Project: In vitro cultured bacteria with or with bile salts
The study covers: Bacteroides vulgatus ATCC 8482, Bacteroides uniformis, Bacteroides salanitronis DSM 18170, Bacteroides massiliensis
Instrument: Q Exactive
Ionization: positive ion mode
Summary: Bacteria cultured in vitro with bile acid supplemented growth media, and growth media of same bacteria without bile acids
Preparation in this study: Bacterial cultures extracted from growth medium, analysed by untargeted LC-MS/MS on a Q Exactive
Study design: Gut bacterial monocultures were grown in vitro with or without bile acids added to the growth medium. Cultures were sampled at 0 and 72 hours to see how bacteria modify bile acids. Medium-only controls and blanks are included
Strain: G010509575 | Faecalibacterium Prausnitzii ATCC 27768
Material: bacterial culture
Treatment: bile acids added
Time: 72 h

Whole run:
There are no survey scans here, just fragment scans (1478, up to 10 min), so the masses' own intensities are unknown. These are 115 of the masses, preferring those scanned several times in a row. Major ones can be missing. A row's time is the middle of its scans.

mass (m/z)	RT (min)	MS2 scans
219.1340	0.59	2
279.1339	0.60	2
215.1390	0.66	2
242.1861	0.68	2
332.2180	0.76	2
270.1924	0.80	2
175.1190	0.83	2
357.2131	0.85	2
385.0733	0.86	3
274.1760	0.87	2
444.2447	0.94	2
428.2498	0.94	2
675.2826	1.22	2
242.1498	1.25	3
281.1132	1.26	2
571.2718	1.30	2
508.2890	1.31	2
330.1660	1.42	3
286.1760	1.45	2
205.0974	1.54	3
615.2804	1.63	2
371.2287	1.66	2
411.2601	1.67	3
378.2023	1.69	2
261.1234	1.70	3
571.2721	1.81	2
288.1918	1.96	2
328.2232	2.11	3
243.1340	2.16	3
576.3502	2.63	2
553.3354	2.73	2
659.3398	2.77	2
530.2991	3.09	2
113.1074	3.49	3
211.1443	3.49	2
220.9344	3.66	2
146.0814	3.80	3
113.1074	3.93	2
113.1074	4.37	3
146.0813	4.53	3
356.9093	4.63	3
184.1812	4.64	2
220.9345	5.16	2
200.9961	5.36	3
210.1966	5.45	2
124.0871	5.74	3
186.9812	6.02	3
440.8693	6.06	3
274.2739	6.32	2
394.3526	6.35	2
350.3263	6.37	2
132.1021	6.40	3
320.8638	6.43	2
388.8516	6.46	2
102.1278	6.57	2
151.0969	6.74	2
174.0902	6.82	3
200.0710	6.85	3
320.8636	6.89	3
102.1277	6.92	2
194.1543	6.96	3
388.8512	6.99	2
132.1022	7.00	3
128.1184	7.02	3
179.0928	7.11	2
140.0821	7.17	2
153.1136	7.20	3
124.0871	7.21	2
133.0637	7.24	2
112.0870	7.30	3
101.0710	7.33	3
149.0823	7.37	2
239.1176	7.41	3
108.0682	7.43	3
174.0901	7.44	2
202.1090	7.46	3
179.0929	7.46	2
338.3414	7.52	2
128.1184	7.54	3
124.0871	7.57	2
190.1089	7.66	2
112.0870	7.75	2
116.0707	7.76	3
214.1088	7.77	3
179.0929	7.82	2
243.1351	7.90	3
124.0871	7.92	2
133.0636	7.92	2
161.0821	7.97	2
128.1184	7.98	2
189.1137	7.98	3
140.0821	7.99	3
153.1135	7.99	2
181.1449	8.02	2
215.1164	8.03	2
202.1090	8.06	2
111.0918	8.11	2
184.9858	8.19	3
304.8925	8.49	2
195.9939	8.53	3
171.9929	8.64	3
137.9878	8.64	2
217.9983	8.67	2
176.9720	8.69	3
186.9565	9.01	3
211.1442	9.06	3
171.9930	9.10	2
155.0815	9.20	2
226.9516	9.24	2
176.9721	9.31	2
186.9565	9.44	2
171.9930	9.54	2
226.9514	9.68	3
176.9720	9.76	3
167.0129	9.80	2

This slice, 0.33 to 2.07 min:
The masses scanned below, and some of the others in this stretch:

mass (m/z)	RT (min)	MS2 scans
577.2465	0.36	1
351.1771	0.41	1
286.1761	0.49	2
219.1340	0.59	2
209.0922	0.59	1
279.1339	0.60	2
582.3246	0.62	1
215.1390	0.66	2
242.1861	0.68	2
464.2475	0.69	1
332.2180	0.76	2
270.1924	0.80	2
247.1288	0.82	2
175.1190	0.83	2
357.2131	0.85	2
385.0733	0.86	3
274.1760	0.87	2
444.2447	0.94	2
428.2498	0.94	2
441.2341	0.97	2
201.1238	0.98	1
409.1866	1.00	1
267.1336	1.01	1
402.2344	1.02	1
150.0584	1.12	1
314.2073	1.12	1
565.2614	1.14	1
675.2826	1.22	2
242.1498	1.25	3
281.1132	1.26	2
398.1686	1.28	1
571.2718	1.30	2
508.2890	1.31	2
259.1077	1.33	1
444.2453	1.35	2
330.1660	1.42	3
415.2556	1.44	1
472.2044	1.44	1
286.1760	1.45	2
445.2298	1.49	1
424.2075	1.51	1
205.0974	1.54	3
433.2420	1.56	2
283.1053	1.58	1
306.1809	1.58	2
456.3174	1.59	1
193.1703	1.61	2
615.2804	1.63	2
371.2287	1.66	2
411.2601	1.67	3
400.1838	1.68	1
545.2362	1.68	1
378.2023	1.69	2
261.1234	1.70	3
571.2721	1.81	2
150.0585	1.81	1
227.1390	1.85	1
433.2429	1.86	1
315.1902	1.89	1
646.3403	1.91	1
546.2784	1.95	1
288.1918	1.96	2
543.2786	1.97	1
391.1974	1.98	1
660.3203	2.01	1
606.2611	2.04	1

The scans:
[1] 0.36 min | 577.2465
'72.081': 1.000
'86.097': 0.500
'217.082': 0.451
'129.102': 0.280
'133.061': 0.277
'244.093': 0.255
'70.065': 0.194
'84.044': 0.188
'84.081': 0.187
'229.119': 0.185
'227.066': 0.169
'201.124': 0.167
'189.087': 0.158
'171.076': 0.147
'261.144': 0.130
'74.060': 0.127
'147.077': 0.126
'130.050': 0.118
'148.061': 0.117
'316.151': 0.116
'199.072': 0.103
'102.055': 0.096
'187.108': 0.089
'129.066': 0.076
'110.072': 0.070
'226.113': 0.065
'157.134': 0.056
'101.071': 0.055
C22H37N6O12+; most likely C22H36N6O12 as [M+H]+. No structure assigned. Confidence 0.86.
Ranked candidates for C22H36N6O12 [M+H]+: CC(C)C(NC(=O)C(CC(=O)O)NC(=O)C(N)C(C)O)C(=O)NC(CCC(=O)O)C(=O)NC(CC(N)=O)C(=O)O (in silico): 0.10 | none of these: 0.90
Peak assignments: 70.065 C4H8N+ | 72.081 C4H10N+ | 74.060 C3H8NO+ | 84.044 C4H6NO+ | 84.081 C5H10N+ | 86.097 C5H12N+ | 101.071 C4H9N2O+ | 102.055 C4H8NO2+ | 110.072 C5H8N3+ | 129.066 C5H9N2O2+ | 129.102 C6H13N2O+ | 130.050 C5H8NO3+ | 133.061 C4H9N2O3+ | 147.077 C5H11N2O3+ | 157.134 C8H17N2O+ | 171.076 C7H11N2O3+ | 187.108 C8H15N2O3+ | 189.087 C7H13N2O4+ | 201.124 C9H17N2O3+ | 217.082 C8H13N2O5+ | 227.066 C9H11N2O5+ | 229.119 C10H17N2O4+ | 244.093 C9H14N3O5+ | 261.144 C11H21N2O5+ | 316.151 C13H22N3O6+

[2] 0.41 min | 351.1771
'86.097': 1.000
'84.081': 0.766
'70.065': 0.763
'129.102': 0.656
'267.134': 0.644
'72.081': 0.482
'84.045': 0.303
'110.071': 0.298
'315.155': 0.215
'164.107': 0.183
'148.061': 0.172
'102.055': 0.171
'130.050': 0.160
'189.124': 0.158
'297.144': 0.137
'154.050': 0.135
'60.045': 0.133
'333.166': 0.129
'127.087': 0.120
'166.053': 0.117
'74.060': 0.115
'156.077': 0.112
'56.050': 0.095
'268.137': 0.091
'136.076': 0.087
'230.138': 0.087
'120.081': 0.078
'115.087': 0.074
C14H27N2O8+; most likely C14H26N2O8 as [M+H]+. No structure assigned. This scan alone may not settle the call. Confidence 0.77.
Peak assignments: 56.050 C3H6N+ | 60.045 C2H6NO+ | 70.065 C4H8N+ | 72.081 C4H10N+ | 74.060 C3H8NO+ | 84.045 C4H6NO+ | 84.081 C5H10N+ | 86.097 C5H12N+ | 102.055 C4H8NO2+ | 115.087 C5H11N2O+ | 120.081 C8H10N+ | 127.087 C6H11N2O+ | 129.102 C6H13N2O+ | 130.050 C5H8NO3+ | 136.076 C8H10NO+ | 148.061 C5H10NO4+ | 154.050 C7H8NO3+ | 164.107 C10H14NO+ | 166.053 C11H6N2+• | 189.124 C8H17N2O3+ | 230.138 C11H20NO4+ | 267.134 C13H19N2O4+ | 297.144 C14H21N2O5+ | 315.155 C14H23N2O6+ | 333.166 C14H25N2O7+

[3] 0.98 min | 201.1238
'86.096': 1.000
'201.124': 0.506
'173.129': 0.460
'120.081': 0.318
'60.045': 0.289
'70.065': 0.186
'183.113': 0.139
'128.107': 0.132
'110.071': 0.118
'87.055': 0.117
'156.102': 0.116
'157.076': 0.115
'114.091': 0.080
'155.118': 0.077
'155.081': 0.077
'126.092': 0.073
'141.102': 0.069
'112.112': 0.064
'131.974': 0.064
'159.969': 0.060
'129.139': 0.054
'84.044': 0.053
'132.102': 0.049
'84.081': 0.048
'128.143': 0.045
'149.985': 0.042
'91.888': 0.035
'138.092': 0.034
C9H17N2O3+; most likely C9H16N2O3 as [M+H]+. No structure assigned. Confidence 0.79.
Ranked candidates for C9H16N2O3 [M+H]+: CC(C)CC1N=C(O)C(CO)N=C1O: 0.16 | none of these: 0.84
Peak assignments: 60.045 C2H6NO+ | 70.065 C4H8N+ | 84.044 C4H6NO+ | 84.081 C5H10N+ | 86.096 C5H12N+ | 87.055 C3H7N2O+ | 112.112 C7H14N+ | 114.091 C6H12NO+ | 120.081 C8H10N+ | 126.092 C7H12NO+ | 128.107 C7H14NO+ | 129.139 C7H17N2+ | 132.102 C6H14NO2+ | 141.102 C7H13N2O+ | 155.081 C7H11N2O2+ | 155.118 C8H15N2O+ | 156.102 C8H14NO2+ | 173.129 C8H17N2O2+ | 183.113 C9H15N2O2+ | 201.124 C9H17N2O3+ (precursor)

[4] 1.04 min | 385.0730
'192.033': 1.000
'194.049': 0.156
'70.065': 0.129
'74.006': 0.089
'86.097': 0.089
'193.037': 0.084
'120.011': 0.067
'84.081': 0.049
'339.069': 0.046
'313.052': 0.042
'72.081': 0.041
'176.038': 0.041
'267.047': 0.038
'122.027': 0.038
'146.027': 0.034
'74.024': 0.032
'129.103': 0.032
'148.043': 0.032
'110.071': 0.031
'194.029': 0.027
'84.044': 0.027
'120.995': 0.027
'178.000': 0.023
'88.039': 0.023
C12H21N2O8S2+; most likely C12H20N2O8S2 as [M+H]+. No structure assigned. Confidence 0.92.
Ranked candidates for C12H20N2O8S2 [M+H]+: CC(O)C(=O)NC(CSSCC(NC(=O)C(C)O)C(=O)O)C(=O)O (in silico): 0.15 | none of these: 0.85
Peak assignments: 70.065 C4H8N+ | 72.081 C4H10N+ | 74.006 C2H4NS+ | 84.081 C5H10N+ | 86.097 C5H12N+ | 120.011 C3H6NO2S+ | 176.038 C6H10NO3S+ | 192.033 C6H10NO4S+ | 194.049 C6H12NO4S+ | 313.052 C9H17N2O6S2+ | 339.069 C11H19N2O6S2+

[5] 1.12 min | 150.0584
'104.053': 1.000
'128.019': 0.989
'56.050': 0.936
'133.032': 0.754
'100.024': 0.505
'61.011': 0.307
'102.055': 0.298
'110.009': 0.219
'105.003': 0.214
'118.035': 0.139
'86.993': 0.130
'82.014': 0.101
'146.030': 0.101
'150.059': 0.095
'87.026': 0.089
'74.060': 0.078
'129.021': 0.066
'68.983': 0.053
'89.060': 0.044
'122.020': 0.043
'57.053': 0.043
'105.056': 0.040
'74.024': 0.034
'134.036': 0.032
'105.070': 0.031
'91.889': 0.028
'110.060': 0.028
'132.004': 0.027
Composition C5H12NO2S+; not identified further. Confidence 1.00. Likely class: Carboxylic acids and derivatives. May be an in-source fragment.
Peak assignments: 56.050 C3H6N+ | 61.011 C2H5S+ | 74.060 C3H8NO+ | 87.026 C4H7S+ | 89.060 C4H9O2+ | 102.055 C4H8NO2+ | 104.053 C4H10NS+ | 133.032 C5H9O2S+ | 150.059 C5H12NO2S+ (precursor)

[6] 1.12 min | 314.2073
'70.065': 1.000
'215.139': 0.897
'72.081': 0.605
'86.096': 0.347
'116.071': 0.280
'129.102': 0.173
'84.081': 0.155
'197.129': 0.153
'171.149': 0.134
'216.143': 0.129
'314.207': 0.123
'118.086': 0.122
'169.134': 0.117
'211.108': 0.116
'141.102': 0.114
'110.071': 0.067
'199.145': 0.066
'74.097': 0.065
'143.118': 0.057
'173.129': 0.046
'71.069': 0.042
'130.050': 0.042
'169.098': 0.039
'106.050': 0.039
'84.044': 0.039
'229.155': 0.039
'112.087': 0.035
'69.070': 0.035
C15H28N3O4+; most likely C15H27N3O4 as [M+H]+. No structure assigned. Confidence 0.93.
Peak assignments: 70.065 C4H8N+ | 72.081 C4H10N+ | 74.097 C4H12N+ | 84.081 C5H10N+ | 86.096 C5H12N+ | 110.071 C5H8N3+ | 116.071 C5H10NO2+ | 118.086 C5H12NO2+ | 129.102 C6H13N2O+ | 130.050 C5H8NO3+ | 141.102 C7H13N2O+ | 143.118 C7H15N2O+ | 169.134 C9H17N2O+ | 171.149 C9H19N2O+ | 173.129 C8H17N2O2+ | 197.129 C10H17N2O2+ | 199.145 C10H19N2O2+ | 211.108 C10H15N2O3+ | 215.139 C10H19N2O3+ | 314.207 C15H28N3O4+ (precursor)

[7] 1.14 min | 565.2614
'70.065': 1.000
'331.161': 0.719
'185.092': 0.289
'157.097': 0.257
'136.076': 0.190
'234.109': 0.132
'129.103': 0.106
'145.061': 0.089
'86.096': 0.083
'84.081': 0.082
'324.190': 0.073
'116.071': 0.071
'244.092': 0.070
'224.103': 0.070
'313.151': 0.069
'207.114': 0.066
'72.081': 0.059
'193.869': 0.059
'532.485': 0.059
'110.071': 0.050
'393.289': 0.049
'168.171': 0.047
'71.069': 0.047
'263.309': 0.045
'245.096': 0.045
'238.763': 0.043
C25H37N6O9+; most likely C25H36N6O9 as [M+H]+. No structure assigned. Confidence 0.97.
Ranked candidates for C25H36N6O9 [M+H]+: CC(N)C(=O)NC(Cc1ccc(O)cc1)C(=O)N1CCCC1C(=O)NC(CO)C(=O)NCC(=O)NC(C)C(=O)O (in silico): 0.17 | none of these: 0.83
Peak assignments: 70.065 C4H8N+ | 72.081 C4H10N+ | 84.081 C5H10N+ | 86.096 C5H12N+ | 110.071 C5H8N3+ | 116.071 C5H10NO2+ | 129.103 C6H13N2O+ | 136.076 C8H10NO+ | 145.061 C5H9N2O3+ | 157.097 C7H13N2O2+ | 185.092 C8H13N2O3+ | 207.114 C11H15N2O2+ | 224.103 C10H14N3O3+ | 234.109 C8H16N3O5+ | 244.092 C9H14N3O5+ | 245.096 C18H13O+ | 331.161 C13H23N4O6+

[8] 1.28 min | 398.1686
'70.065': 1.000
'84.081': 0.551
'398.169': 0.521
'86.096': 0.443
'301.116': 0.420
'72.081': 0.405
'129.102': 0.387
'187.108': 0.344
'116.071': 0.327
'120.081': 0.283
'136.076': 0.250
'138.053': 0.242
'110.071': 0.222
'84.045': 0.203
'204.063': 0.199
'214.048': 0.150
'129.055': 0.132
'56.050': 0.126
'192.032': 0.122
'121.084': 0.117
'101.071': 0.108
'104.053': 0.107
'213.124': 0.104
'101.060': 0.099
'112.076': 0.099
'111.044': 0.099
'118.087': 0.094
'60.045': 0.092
C19H25N3NaO5+; most likely C19H25N3O5 as [M+Na]+. No structure assigned. Another ion of the same compound would help confirm this. Confidence 0.92.
Peak assignments: 56.050 C3H6N+ | 60.045 C2H6NO+ | 70.065 C4H8N+ | 72.081 C4H10N+ | 84.045 C4H6NO+ | 84.081 C5H10N+ | 86.096 C5H12N+ | 101.060 C5H9O2+ | 101.071 C4H9N2O+ | 110.071 C5H8N3+ | 111.044 C6H7O2+ | 112.076 C6H10NO+ | 116.071 C5H10NO2+ | 118.087 C5H12NO2+ | 120.081 C8H10N+ | 129.055 C6H9O3+ | 129.102 C6H13N2O+ | 136.076 C8H10NO+ | 138.053 C5H9NNaO2+ | 187.108 C8H15N2O3+ | 204.063 C9H11NNaO3+ | 213.124 C10H17N2O3+ | 214.048 C10H9NNaO3+ | 301.116 C14H18N2NaO4+ | 398.169 C19H25N3NaO5+ (precursor)

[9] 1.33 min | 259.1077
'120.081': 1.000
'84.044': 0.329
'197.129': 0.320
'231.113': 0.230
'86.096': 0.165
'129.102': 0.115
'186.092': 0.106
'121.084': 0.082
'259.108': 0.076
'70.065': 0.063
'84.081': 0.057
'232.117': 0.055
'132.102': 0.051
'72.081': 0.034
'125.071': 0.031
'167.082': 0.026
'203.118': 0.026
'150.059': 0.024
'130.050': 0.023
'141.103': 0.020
Composition C14H15N2O3+; not identified further. Confidence 0.99.
Ranked candidates for C14H16N2O4 [M+H-H2O]+: 3-(5-benzyl-3,6-dioxopiperazin-2-yl)propanoic acid, O=C(O)CCC1NC(=O)C(Cc2ccccc2)NC1=O: 0.41 | none of these: 0.59
Peak assignments: 70.065 C4H8N+ | 84.044 C4H6NO+ | 84.081 C5H10N+ | 120.081 C8H10N+ | 186.092 C12H12NO+ | 231.113 C13H15N2O2+ | 259.108 C14H15N2O3+ (precursor)

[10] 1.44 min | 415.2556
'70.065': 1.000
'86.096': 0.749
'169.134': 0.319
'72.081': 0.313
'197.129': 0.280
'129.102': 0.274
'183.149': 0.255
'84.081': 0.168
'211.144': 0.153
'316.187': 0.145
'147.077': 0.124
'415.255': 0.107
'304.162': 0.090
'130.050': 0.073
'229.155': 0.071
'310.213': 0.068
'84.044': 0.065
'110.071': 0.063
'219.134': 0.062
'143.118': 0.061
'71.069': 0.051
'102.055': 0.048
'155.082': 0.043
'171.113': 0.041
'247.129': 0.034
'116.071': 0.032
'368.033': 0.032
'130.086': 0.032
C19H35N4O6+; most likely C19H34N4O6 as [M+H]+. No structure assigned. This scan alone may not settle the call. Confidence 0.81.
Ranked candidates for C19H34N4O6 [M+H]+: CC(C)CC(NC(=O)C1CCCN1C(=O)C(N)C(C)C)C(=O)NC(CO)C(=O)O (in silico): 0.07 | CCC(C)C(NC(=O)C1CCCN1C(=O)C(N)C(C)C)C(=O)NC(CO)C(=O)O (in silico): 0.05 | none of these: 0.88
Peak assignments: 70.065 C4H8N+ | 72.081 C4H10N+ | 84.044 C4H6NO+ | 84.081 C5H10N+ | 86.096 C5H12N+ | 102.055 C4H8NO2+ | 110.071 C5H8N3+ | 129.102 C6H13N2O+ | 130.050 C5H8NO3+ | 143.118 C7H15N2O+ | 147.077 C5H11N2O3+ | 155.082 C7H11N2O2+ | 169.134 C9H17N2O+ | 171.113 C8H15N2O2+ | 183.149 C10H19N2O+ | 197.129 C10H17N2O2+ | 211.144 C11H19N2O2+ | 219.134 C9H19N2O4+ | 229.155 C11H21N2O3+ | 310.213 C16H28N3O3+ | 316.187 C14H26N3O5+ | 415.255 C19H35N4O6+ (precursor)

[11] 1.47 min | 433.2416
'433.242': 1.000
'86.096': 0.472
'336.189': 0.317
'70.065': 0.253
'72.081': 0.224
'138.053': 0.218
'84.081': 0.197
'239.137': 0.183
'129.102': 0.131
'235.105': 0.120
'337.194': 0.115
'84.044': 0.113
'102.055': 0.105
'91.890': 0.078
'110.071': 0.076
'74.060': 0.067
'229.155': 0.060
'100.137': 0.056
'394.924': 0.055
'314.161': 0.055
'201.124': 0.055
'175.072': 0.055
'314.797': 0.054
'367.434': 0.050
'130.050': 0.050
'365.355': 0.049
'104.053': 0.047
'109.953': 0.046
C20H34N4NaO5+; most likely C20H34N4O5 as [M+Na]+. No structure assigned. Confidence 0.90. Likely class: Polypeptides.
Ranked candidates for C20H34N4O5 [M+Na]+: CC(C)C(N)C(=O)NC(C(=O)N1CCCC1C(=O)N1CCCC1C(=O)O)C(C)C: 0.34 | none of these: 0.66
Peak assignments: 70.065 C4H8N+ | 72.081 C4H10N+ | 74.060 C3H8NO+ | 84.044 C4H6NO+ | 84.081 C5H10N+ | 86.096 C5H12N+ | 102.055 C4H8NO2+ | 110.071 C5H8N3+ | 129.102 C6H13N2O+ | 130.050 C5H8NO3+ | 138.053 C5H9NNaO2+ | 201.124 C9H17N2O3+ | 229.155 C11H21N2O3+ | 235.105 C10H16N2NaO3+ | 239.137 C10H20N2NaO3+ | 314.161 C16H23N2NaO3+• | 336.189 C15H27N3NaO4+ | 433.242 C20H34N4NaO5+ (precursor)

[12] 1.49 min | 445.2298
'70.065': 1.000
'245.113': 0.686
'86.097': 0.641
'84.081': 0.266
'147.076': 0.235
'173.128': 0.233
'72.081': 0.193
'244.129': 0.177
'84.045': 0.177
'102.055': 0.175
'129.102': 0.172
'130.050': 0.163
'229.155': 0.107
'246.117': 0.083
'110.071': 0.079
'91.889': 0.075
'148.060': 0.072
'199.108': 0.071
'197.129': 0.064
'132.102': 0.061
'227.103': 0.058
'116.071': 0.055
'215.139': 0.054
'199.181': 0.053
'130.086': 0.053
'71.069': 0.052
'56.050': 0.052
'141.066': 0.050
C19H33N4O8+; most likely C19H32N4O8 as [M+H]+. No structure assigned. Confidence 0.98.
Peak assignments: 56.050 C3H6N+ | 70.065 C4H8N+ | 72.081 C4H10N+ | 84.045 C4H6NO+ | 84.081 C5H10N+ | 86.097 C5H12N+ | 102.055 C4H8NO2+ | 110.071 C5H8N3+ | 116.071 C5H10NO2+ | 129.102 C6H13N2O+ | 130.050 C5H8NO3+ | 130.086 C6H12NO2+ | 132.102 C6H14NO2+ | 141.066 C6H9N2O2+ | 147.076 C5H11N2O3+ | 148.060 C5H10NO4+ | 173.128 C8H17N2O2+ | 197.129 C10H17N2O2+ | 199.108 C9H15N2O3+ | 199.181 C11H23N2O+ | 215.139 C10H19N2O3+ | 227.103 C10H15N2O4+ | 229.155 C11H21N2O3+ | 244.129 C10H18N3O4+ | 245.113 C10H17N2O5+

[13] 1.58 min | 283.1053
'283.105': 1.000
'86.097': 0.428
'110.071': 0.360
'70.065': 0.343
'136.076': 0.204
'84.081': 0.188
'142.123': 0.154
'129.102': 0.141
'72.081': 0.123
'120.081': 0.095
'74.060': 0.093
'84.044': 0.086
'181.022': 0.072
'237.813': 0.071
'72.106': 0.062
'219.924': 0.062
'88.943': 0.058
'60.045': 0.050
cyclo(tyrosyl-prolyl), O=C1NC(Cc2ccc(O)cc2)C(=O)N2CCCC12 or a close isomer (C14H16N2O3, [M+Na]+). Another ion of the same compound would help confirm this. Confidence 0.90.
Peak assignments: 60.045 C2H6NO+ | 70.065 C4H8N+ | 72.081 C4H10N+ | 74.060 C3H8NO+ | 84.044 C4H6NO+ | 84.081 C5H10N+ | 86.097 C5H12N+ | 120.081 C8H10N+ | 129.102 C6H13N2O+ | 136.076 C8H10NO+ | 283.105 C14H16N2NaO3+ (precursor)

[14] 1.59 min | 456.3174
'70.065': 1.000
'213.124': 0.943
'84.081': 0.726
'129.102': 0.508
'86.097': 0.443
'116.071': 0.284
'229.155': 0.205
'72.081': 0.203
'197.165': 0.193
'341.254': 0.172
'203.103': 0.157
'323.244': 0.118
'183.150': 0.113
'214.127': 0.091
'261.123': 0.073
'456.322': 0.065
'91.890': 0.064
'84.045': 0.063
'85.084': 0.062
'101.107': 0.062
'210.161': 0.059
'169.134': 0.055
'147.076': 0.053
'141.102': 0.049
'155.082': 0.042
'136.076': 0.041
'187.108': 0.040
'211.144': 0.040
C22H42N5O5+; most likely C22H41N5O5 as [M+H]+. No structure assigned. Confidence 0.99.
Peak assignments: 70.065 C4H8N+ | 72.081 C4H10N+ | 84.045 C4H6NO+ | 84.081 C5H10N+ | 86.097 C5H12N+ | 101.107 C5H13N2+ | 116.071 C5H10NO2+ | 129.102 C6H13N2O+ | 136.076 C8H10NO+ | 141.102 C7H13N2O+ | 147.076 C5H11N2O3+ | 155.082 C7H11N2O2+ | 169.134 C9H17N2O+ | 183.150 C10H19N2O+ | 187.108 C8H15N2O3+ | 197.165 C11H21N2O+ | 203.103 C8H15N2O4+ | 210.161 C11H20N3O+ | 211.144 C11H19N2O2+ | 213.124 C10H17N2O3+ | 229.155 C11H21N2O3+ | 323.244 C17H31N4O2+ | 341.254 C17H33N4O3+ | 456.322 C22H42N5O5+ (precursor)

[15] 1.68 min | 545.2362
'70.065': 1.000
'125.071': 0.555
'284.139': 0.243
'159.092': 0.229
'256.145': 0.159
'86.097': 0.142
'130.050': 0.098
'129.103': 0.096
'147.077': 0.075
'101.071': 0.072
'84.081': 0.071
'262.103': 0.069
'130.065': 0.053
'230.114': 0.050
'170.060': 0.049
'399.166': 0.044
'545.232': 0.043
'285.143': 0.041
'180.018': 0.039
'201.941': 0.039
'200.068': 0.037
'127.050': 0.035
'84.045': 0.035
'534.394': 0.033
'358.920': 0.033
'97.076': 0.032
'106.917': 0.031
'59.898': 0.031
C25H33N6O8+; most likely C25H32N6O8 as [M+H]+. No structure assigned. Confidence 0.98.
Ranked candidates for C25H32N6O8 [M+H]+: NC(=O)CCC(NC(=O)C(CC(=O)O)NC(=O)C(Cc1c[nH]c2ccccc12)NC(=O)C1CCCN1)C(=O)O (in silico): 0.22 | none of these: 0.78
Peak assignments: 70.065 C4H8N+ | 84.081 C5H10N+ | 86.097 C5H12N+ | 101.071 C4H9N2O+ | 125.071 C6H9N2O+ | 129.103 C6H13N2O+ | 130.050 C5H8NO3+ | 130.065 C9H8N+ | 147.077 C5H11N2O3+ | 159.092 C10H11N2+ | 170.060 C11H8NO+ | 230.114 C9H16N3O4+ | 256.145 C15H18N3O+ | 262.103 C9H16N3O6+ | 284.139 C16H18N3O2+ | 399.166 C20H23N4O5+ | 545.232 C25H33N6O8+ (precursor)

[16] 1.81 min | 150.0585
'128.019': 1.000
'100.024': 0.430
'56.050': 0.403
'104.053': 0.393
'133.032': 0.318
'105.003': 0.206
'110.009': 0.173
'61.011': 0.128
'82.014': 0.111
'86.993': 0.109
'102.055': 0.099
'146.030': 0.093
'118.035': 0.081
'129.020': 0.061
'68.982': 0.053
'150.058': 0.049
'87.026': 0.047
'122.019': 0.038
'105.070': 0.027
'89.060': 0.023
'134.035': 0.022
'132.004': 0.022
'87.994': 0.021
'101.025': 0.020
Composition C5H12NO2S+; not identified further. Much of the strong signal is not assigned to this ion.

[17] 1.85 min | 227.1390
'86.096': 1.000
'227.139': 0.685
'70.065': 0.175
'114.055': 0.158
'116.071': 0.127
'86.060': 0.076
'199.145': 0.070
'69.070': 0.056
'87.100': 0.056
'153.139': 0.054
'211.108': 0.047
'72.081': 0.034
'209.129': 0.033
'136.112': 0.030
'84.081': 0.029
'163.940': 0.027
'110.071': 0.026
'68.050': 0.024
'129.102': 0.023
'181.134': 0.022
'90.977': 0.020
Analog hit: Leu-Glu | CC(C)CC(N)C(=O)NC(CCC(=O)O)C(=O)O | [M+H]+ | delta -34.0055 | -H2O2. (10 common, 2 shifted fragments) That gives C11H18N2O3 ([M+H]+). The scaffold is a hypothesis.
Peak assignments: 68.050 C4H6N+ | 69.070 C5H9+ | 70.065 C4H8N+ | 72.081 C4H10N+ | 84.081 C5H10N+ | 86.096 C5H12N+ | 114.055 C5H8NO2+ | 116.071 C5H10NO2+ | 129.102 C6H13N2O+ | 181.134 C10H17N2O+ | 209.129 C11H17N2O2+ | 227.139 C11H19N2O3+ (precursor)

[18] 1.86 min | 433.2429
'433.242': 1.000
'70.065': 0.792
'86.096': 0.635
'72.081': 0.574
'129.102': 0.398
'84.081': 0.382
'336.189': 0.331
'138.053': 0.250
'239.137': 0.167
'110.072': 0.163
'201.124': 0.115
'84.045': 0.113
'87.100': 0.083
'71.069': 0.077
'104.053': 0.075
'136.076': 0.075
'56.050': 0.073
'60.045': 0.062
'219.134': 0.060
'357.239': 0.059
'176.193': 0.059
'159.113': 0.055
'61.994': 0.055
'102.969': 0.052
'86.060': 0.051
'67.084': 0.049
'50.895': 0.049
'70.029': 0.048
C20H34N4NaO5+; most likely C20H34N4O5 as [M+Na]+. No structure assigned. Confidence 0.90. Likely class: Polypeptides.
Ranked candidates for C20H34N4O5 [M+Na]+: CC(C)C(N)C(=O)NC(C(=O)N1CCCC1C(=O)N1CCCC1C(=O)O)C(C)C: 0.34 | none of these: 0.66
Peak assignments: 56.050 C3H6N+ | 60.045 C2H6NO+ | 70.029 C3H4NO+ | 70.065 C4H8N+ | 72.081 C4H10N+ | 84.045 C4H6NO+ | 84.081 C5H10N+ | 86.060 C4H8NO+ | 86.096 C5H12N+ | 110.072 C5H8N3+ | 129.102 C6H13N2O+ | 136.076 C8H10NO+ | 138.053 C5H9NNaO2+ | 159.113 C7H15N2O2+ | 201.124 C9H17N2O3+ | 219.134 C9H19N2O4+ | 239.137 C10H20N2NaO3+ | 336.189 C15H27N3NaO4+ | 357.239 C18H33N2O5+ | 433.242 C20H34N4NaO5+ (precursor)

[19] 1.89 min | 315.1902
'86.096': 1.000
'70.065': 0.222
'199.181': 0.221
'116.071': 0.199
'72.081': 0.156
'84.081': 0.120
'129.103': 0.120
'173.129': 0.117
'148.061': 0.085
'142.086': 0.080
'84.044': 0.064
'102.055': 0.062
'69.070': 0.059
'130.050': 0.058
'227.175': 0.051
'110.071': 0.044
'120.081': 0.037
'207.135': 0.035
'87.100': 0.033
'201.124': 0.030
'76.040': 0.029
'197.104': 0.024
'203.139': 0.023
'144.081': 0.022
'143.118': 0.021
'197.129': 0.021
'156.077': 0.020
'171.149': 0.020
Small ions: 173.129 C8H17N2O2+, 148.061 C5H10NO4+, 142.086 C7H12NO2+, 130.050 C5H8NO3+, 129.103 C6H13N2O+, 116.071 C5H10NO2+, 102.055 C4H8NO2+, 86.096 C5H12N+, 84.081 C5H10N+, 84.044 C4H6NO+, 72.081 C4H10N+, 70.065 C4H8N+, 69.070 C5H9+. Commonly read as 86.096 (leucine or isoleucine immonium), 70.065 (proline immonium), though other structures fit. Tentative formulas, best first: C15H27N2O5+ 0.17. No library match.

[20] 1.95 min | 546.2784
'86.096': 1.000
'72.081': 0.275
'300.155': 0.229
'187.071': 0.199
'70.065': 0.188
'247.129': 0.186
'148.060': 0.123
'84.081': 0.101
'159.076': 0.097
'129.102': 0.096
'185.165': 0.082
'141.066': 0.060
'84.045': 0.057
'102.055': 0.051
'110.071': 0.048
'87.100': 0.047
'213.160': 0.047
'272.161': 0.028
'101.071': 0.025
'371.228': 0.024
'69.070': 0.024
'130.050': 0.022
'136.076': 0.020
C23H40N5O10+; most likely C23H39N5O10 as [M+H]+. No structure assigned. Confidence 0.96.
Ranked candidates for C23H39N5O10 [M+H]+: CCC(C)C(NC(=O)C(CCC(=O)O)NC(=O)CN)C(=O)NC(C(=O)NC(CCC(=O)O)C(=O)O)C(C)C (in silico): 0.13 | none of these: 0.87
Peak assignments: 70.065 C4H8N+ | 72.081 C4H10N+ | 84.045 C4H6NO+ | 84.081 C5H10N+ | 86.096 C5H12N+ | 102.055 C4H8NO2+ | 110.071 C5H8N3+ | 129.102 C6H13N2O+ | 141.066 C6H9N2O2+ | 148.060 C5H10NO4+ | 159.076 C6H11N2O3+ | 185.165 C10H21N2O+ | 187.071 C7H11N2O4+ | 213.160 C11H21N2O2+ | 247.129 C10H19N2O5+ | 300.155 C13H22N3O5+

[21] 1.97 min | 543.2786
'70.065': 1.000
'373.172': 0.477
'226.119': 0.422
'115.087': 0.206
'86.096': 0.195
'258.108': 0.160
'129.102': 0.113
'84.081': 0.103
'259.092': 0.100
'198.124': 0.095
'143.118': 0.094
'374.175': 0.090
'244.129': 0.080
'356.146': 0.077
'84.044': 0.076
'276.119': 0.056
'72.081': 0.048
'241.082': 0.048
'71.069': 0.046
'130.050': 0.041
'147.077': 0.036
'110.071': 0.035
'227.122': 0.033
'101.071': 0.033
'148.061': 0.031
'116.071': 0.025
C23H39N6O9+; most likely C23H38N6O9 as [M+H]+. No structure assigned. Confidence 0.99.
Ranked candidates for C23H38N6O9 [M+H]+: CCC(C)C(NC(=O)CN)C(=O)N1CCCC1C(=O)NC(CCC(N)=O)C(=O)NC(CCC(=O)O)C(=O)O (in silico): 0.10 | CC(C)CC(NC(=O)CN)C(=O)N1CCCC1C(=O)NC(CCC(N)=O)C(=O)NC(CCC(=O)O)C(=O)O (in silico): 0.07 | none of these: 0.83
Peak assignments: 70.065 C4H8N+ | 72.081 C4H10N+ | 84.044 C4H6NO+ | 84.081 C5H10N+ | 86.096 C5H12N+ | 115.087 C5H11N2O+ | 129.102 C6H13N2O+ | 130.050 C5H8NO3+ | 143.118 C7H15N2O+ | 198.124 C9H16N3O2+ | 226.119 C10H16N3O3+ | 241.082 C10H13N2O5+ | 244.129 C10H18N3O4+ | 258.108 C10H16N3O5+ | 259.092 C10H15N2O6+ | 276.119 C10H18N3O6+ | 356.146 C15H22N3O7+ | 373.172 C15H25N4O7+

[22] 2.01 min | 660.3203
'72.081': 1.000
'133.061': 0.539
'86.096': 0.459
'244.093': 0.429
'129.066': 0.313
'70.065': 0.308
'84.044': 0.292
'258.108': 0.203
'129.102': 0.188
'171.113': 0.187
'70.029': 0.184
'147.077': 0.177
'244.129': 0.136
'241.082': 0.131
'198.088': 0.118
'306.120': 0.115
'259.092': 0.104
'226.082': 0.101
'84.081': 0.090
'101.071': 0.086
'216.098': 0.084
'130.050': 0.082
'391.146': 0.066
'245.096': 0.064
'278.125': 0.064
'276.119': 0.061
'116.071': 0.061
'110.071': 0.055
C27H46N7O12+; most likely C27H45N7O12 as [M+H]+. No structure assigned. Confidence 0.95.
Peak assignments: 70.029 C3H4NO+ | 70.065 C4H8N+ | 72.081 C4H10N+ | 84.044 C4H6NO+ | 84.081 C5H10N+ | 86.096 C5H12N+ | 101.071 C4H9N2O+ | 110.071 C5H8N3+ | 116.071 C5H10NO2+ | 129.066 C5H9N2O2+ | 129.102 C6H13N2O+ | 130.050 C5H8NO3+ | 133.061 C4H9N2O3+ | 147.077 C5H11N2O3+ | 171.113 C8H15N2O2+ | 198.088 C8H12N3O3+ | 216.098 C8H14N3O4+ | 226.082 C9H12N3O4+ | 241.082 C10H13N2O5+ | 244.093 C9H14N3O5+ | 244.129 C10H18N3O4+ | 258.108 C10H16N3O5+ | 259.092 C10H15N2O6+ | 276.119 C10H18N3O6+ | 306.120 C13H16N5O4+ | 391.146 C14H23N4O9+

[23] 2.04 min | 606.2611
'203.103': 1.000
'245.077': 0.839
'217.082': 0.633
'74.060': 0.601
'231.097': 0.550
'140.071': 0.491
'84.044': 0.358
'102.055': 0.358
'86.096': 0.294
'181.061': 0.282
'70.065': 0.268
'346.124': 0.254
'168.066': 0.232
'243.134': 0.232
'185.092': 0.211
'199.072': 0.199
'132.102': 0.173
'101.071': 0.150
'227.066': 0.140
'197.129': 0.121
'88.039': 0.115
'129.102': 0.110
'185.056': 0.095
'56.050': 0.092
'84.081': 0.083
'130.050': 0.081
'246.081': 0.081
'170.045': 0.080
C24H40N5O13+; most likely C24H39N5O13 as [M+H]+. No structure assigned. Confidence 0.97.
Peak assignments: 56.050 C3H6N+ | 70.065 C4H8N+ | 74.060 C3H8NO+ | 84.044 C4H6NO+ | 84.081 C5H10N+ | 86.096 C5H12N+ | 88.039 C3H6NO2+ | 101.071 C4H9N2O+ | 102.055 C4H8NO2+ | 129.102 C6H13N2O+ | 130.050 C5H8NO3+ | 132.102 C6H14NO2+ | 140.071 C7H10NO2+ | 168.066 C8H10NO3+ | 170.045 C7H8NO4+ | 181.061 C8H9N2O3+ | 185.056 C7H9N2O4+ | 185.092 C8H13N2O3+ | 197.129 C10H17N2O2+ | 199.072 C8H11N2O4+ | 203.103 C8H15N2O4+ | 217.082 C8H13N2O5+ | 227.066 C9H11N2O5+ | 231.097 C9H15N2O5+ | 243.134 C11H19N2O4+ | 245.077 C9H13N2O6+ | 346.124 C13H20N3O8+

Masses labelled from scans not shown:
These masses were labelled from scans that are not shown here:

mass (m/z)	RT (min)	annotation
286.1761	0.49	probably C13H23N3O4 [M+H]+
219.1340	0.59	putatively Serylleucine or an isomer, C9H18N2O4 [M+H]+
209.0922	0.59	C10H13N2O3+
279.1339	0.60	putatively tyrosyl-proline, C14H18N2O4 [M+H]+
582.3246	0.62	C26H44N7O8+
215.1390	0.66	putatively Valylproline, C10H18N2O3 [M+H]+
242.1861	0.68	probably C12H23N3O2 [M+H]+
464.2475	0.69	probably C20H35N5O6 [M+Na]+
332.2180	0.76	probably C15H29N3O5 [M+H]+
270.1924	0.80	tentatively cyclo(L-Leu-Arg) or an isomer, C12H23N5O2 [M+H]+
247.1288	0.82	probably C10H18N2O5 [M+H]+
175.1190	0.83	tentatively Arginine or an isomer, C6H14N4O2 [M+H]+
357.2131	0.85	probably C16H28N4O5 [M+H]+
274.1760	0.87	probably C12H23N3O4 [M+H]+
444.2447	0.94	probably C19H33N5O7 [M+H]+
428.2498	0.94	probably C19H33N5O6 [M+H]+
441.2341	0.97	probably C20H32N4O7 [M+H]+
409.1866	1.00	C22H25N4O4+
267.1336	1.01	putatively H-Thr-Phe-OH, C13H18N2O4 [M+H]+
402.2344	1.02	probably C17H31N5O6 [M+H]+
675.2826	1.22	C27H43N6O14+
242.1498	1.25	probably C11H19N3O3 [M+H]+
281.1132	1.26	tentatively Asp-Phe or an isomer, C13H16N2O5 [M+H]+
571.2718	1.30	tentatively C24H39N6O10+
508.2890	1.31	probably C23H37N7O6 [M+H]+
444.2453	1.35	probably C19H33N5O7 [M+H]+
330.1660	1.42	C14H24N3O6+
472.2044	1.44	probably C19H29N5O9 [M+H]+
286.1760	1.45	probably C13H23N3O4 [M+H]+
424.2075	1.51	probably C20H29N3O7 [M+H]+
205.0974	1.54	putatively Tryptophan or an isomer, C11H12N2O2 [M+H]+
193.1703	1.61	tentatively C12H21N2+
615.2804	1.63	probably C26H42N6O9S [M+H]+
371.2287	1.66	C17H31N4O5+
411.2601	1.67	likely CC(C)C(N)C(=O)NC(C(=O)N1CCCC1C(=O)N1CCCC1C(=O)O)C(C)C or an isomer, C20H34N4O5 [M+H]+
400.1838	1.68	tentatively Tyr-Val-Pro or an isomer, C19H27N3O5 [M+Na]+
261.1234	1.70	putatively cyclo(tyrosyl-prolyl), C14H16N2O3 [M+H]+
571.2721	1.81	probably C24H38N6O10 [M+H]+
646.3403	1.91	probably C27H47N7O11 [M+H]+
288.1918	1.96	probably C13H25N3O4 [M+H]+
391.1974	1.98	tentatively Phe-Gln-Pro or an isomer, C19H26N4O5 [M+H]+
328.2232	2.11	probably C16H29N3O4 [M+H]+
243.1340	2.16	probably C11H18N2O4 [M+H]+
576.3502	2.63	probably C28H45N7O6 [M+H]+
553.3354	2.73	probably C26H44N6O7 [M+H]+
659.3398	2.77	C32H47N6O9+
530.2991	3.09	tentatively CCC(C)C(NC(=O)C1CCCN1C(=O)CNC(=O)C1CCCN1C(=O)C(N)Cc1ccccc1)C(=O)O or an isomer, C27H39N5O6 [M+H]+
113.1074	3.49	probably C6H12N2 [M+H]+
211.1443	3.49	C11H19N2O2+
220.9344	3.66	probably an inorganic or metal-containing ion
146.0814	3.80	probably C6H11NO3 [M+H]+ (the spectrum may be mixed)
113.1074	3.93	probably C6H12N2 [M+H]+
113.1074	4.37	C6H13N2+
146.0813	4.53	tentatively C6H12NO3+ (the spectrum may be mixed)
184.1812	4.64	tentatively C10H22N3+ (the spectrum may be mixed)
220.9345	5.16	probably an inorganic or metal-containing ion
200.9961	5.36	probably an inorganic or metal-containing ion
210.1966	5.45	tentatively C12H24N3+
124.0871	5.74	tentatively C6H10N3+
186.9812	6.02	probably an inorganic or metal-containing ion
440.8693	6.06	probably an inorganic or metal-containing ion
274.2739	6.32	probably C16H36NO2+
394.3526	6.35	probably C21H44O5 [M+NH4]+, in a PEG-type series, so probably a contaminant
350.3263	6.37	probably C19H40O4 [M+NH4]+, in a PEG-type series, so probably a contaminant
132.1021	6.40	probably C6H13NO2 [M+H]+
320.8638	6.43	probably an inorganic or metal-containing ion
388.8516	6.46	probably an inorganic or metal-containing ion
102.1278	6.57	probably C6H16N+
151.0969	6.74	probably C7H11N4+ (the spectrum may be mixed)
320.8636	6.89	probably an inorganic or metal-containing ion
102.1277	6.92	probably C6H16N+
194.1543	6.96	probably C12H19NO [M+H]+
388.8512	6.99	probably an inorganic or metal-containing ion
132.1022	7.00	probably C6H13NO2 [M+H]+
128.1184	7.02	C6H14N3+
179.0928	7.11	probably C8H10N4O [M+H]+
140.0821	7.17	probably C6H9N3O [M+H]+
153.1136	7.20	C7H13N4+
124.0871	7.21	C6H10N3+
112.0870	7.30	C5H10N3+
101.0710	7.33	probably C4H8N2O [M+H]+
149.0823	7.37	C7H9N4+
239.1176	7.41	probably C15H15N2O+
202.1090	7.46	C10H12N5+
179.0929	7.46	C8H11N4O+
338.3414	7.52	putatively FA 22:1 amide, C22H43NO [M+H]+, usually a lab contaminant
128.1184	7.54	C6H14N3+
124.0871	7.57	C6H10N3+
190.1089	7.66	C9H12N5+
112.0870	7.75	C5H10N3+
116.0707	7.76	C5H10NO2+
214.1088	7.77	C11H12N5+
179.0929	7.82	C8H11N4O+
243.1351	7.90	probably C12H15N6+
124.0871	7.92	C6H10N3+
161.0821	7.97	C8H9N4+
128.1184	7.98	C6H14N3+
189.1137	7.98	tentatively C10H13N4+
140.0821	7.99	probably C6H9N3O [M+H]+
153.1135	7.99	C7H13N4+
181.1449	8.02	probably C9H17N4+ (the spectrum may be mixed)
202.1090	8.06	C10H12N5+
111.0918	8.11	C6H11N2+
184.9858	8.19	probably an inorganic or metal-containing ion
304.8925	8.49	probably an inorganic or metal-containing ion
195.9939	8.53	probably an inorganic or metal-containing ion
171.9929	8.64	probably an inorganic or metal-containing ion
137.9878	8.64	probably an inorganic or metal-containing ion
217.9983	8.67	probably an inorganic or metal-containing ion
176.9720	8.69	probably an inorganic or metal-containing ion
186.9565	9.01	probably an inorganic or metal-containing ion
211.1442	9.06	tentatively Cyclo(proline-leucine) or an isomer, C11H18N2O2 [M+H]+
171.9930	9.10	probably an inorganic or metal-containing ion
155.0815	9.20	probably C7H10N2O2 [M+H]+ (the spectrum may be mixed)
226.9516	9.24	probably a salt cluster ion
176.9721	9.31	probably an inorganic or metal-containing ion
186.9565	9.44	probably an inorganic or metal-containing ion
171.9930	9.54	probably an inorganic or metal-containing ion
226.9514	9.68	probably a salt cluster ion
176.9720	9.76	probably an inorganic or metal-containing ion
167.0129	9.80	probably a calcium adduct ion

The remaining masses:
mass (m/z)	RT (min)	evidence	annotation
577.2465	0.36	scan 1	probably C22H36N6O12 [M+H]+
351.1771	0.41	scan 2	probably C14H26N2O8 [M+H]+
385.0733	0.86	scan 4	probably C12H20N2O8S2 [M+H]+
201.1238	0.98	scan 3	probably C9H16N2O3 [M+H]+
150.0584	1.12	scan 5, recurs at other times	C5H12NO2S+ (perhaps background, or a peak's tail)
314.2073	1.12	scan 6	probably C15H27N3O4 [M+H]+
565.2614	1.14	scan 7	probably C25H36N6O9 [M+H]+
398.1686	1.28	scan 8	probably C19H25N3O5 [M+Na]+
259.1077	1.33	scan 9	C14H15N2O3+
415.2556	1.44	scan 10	probably C19H34N4O6 [M+H]+
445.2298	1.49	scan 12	probably C19H32N4O8 [M+H]+
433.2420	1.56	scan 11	probably C20H34N4O5 [M+Na]+
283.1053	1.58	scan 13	likely cyclo(tyrosyl-prolyl) or an isomer, C14H16N2O3 [M+Na]+
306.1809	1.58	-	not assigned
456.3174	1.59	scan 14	probably C22H41N5O5 [M+H]+
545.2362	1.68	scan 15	probably C25H32N6O8 [M+H]+
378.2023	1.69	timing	probably [M+H]+ of the molecule that gives 400.1838 (tentatively Tyr-Val-Pro or an isomer)
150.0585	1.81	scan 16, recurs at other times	probably C5H12NO2S+ (the spectrum may be mixed) (perhaps background, or a peak's tail)
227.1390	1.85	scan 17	probably C11H18N2O3 [M+H]+
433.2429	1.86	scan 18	probably C20H34N4O5 [M+Na]+
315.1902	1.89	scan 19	not assigned
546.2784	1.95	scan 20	probably C23H39N5O10 [M+H]+
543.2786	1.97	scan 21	probably C23H38N6O9 [M+H]+
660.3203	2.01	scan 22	probably C27H45N7O12 [M+H]+
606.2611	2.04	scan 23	probably C24H39N5O13 [M+H]+
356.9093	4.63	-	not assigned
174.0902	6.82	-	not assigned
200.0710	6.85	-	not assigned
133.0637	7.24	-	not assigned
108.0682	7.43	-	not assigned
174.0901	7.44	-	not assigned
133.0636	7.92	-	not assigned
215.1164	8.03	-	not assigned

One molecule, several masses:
- At 1.68 min, 2 masses probably come from one molecule, tentatively Tyr-Val-Pro or an isomer (C19H27N3O5): 400.1838 [M+Na]+ and 378.2023 [M+H]+.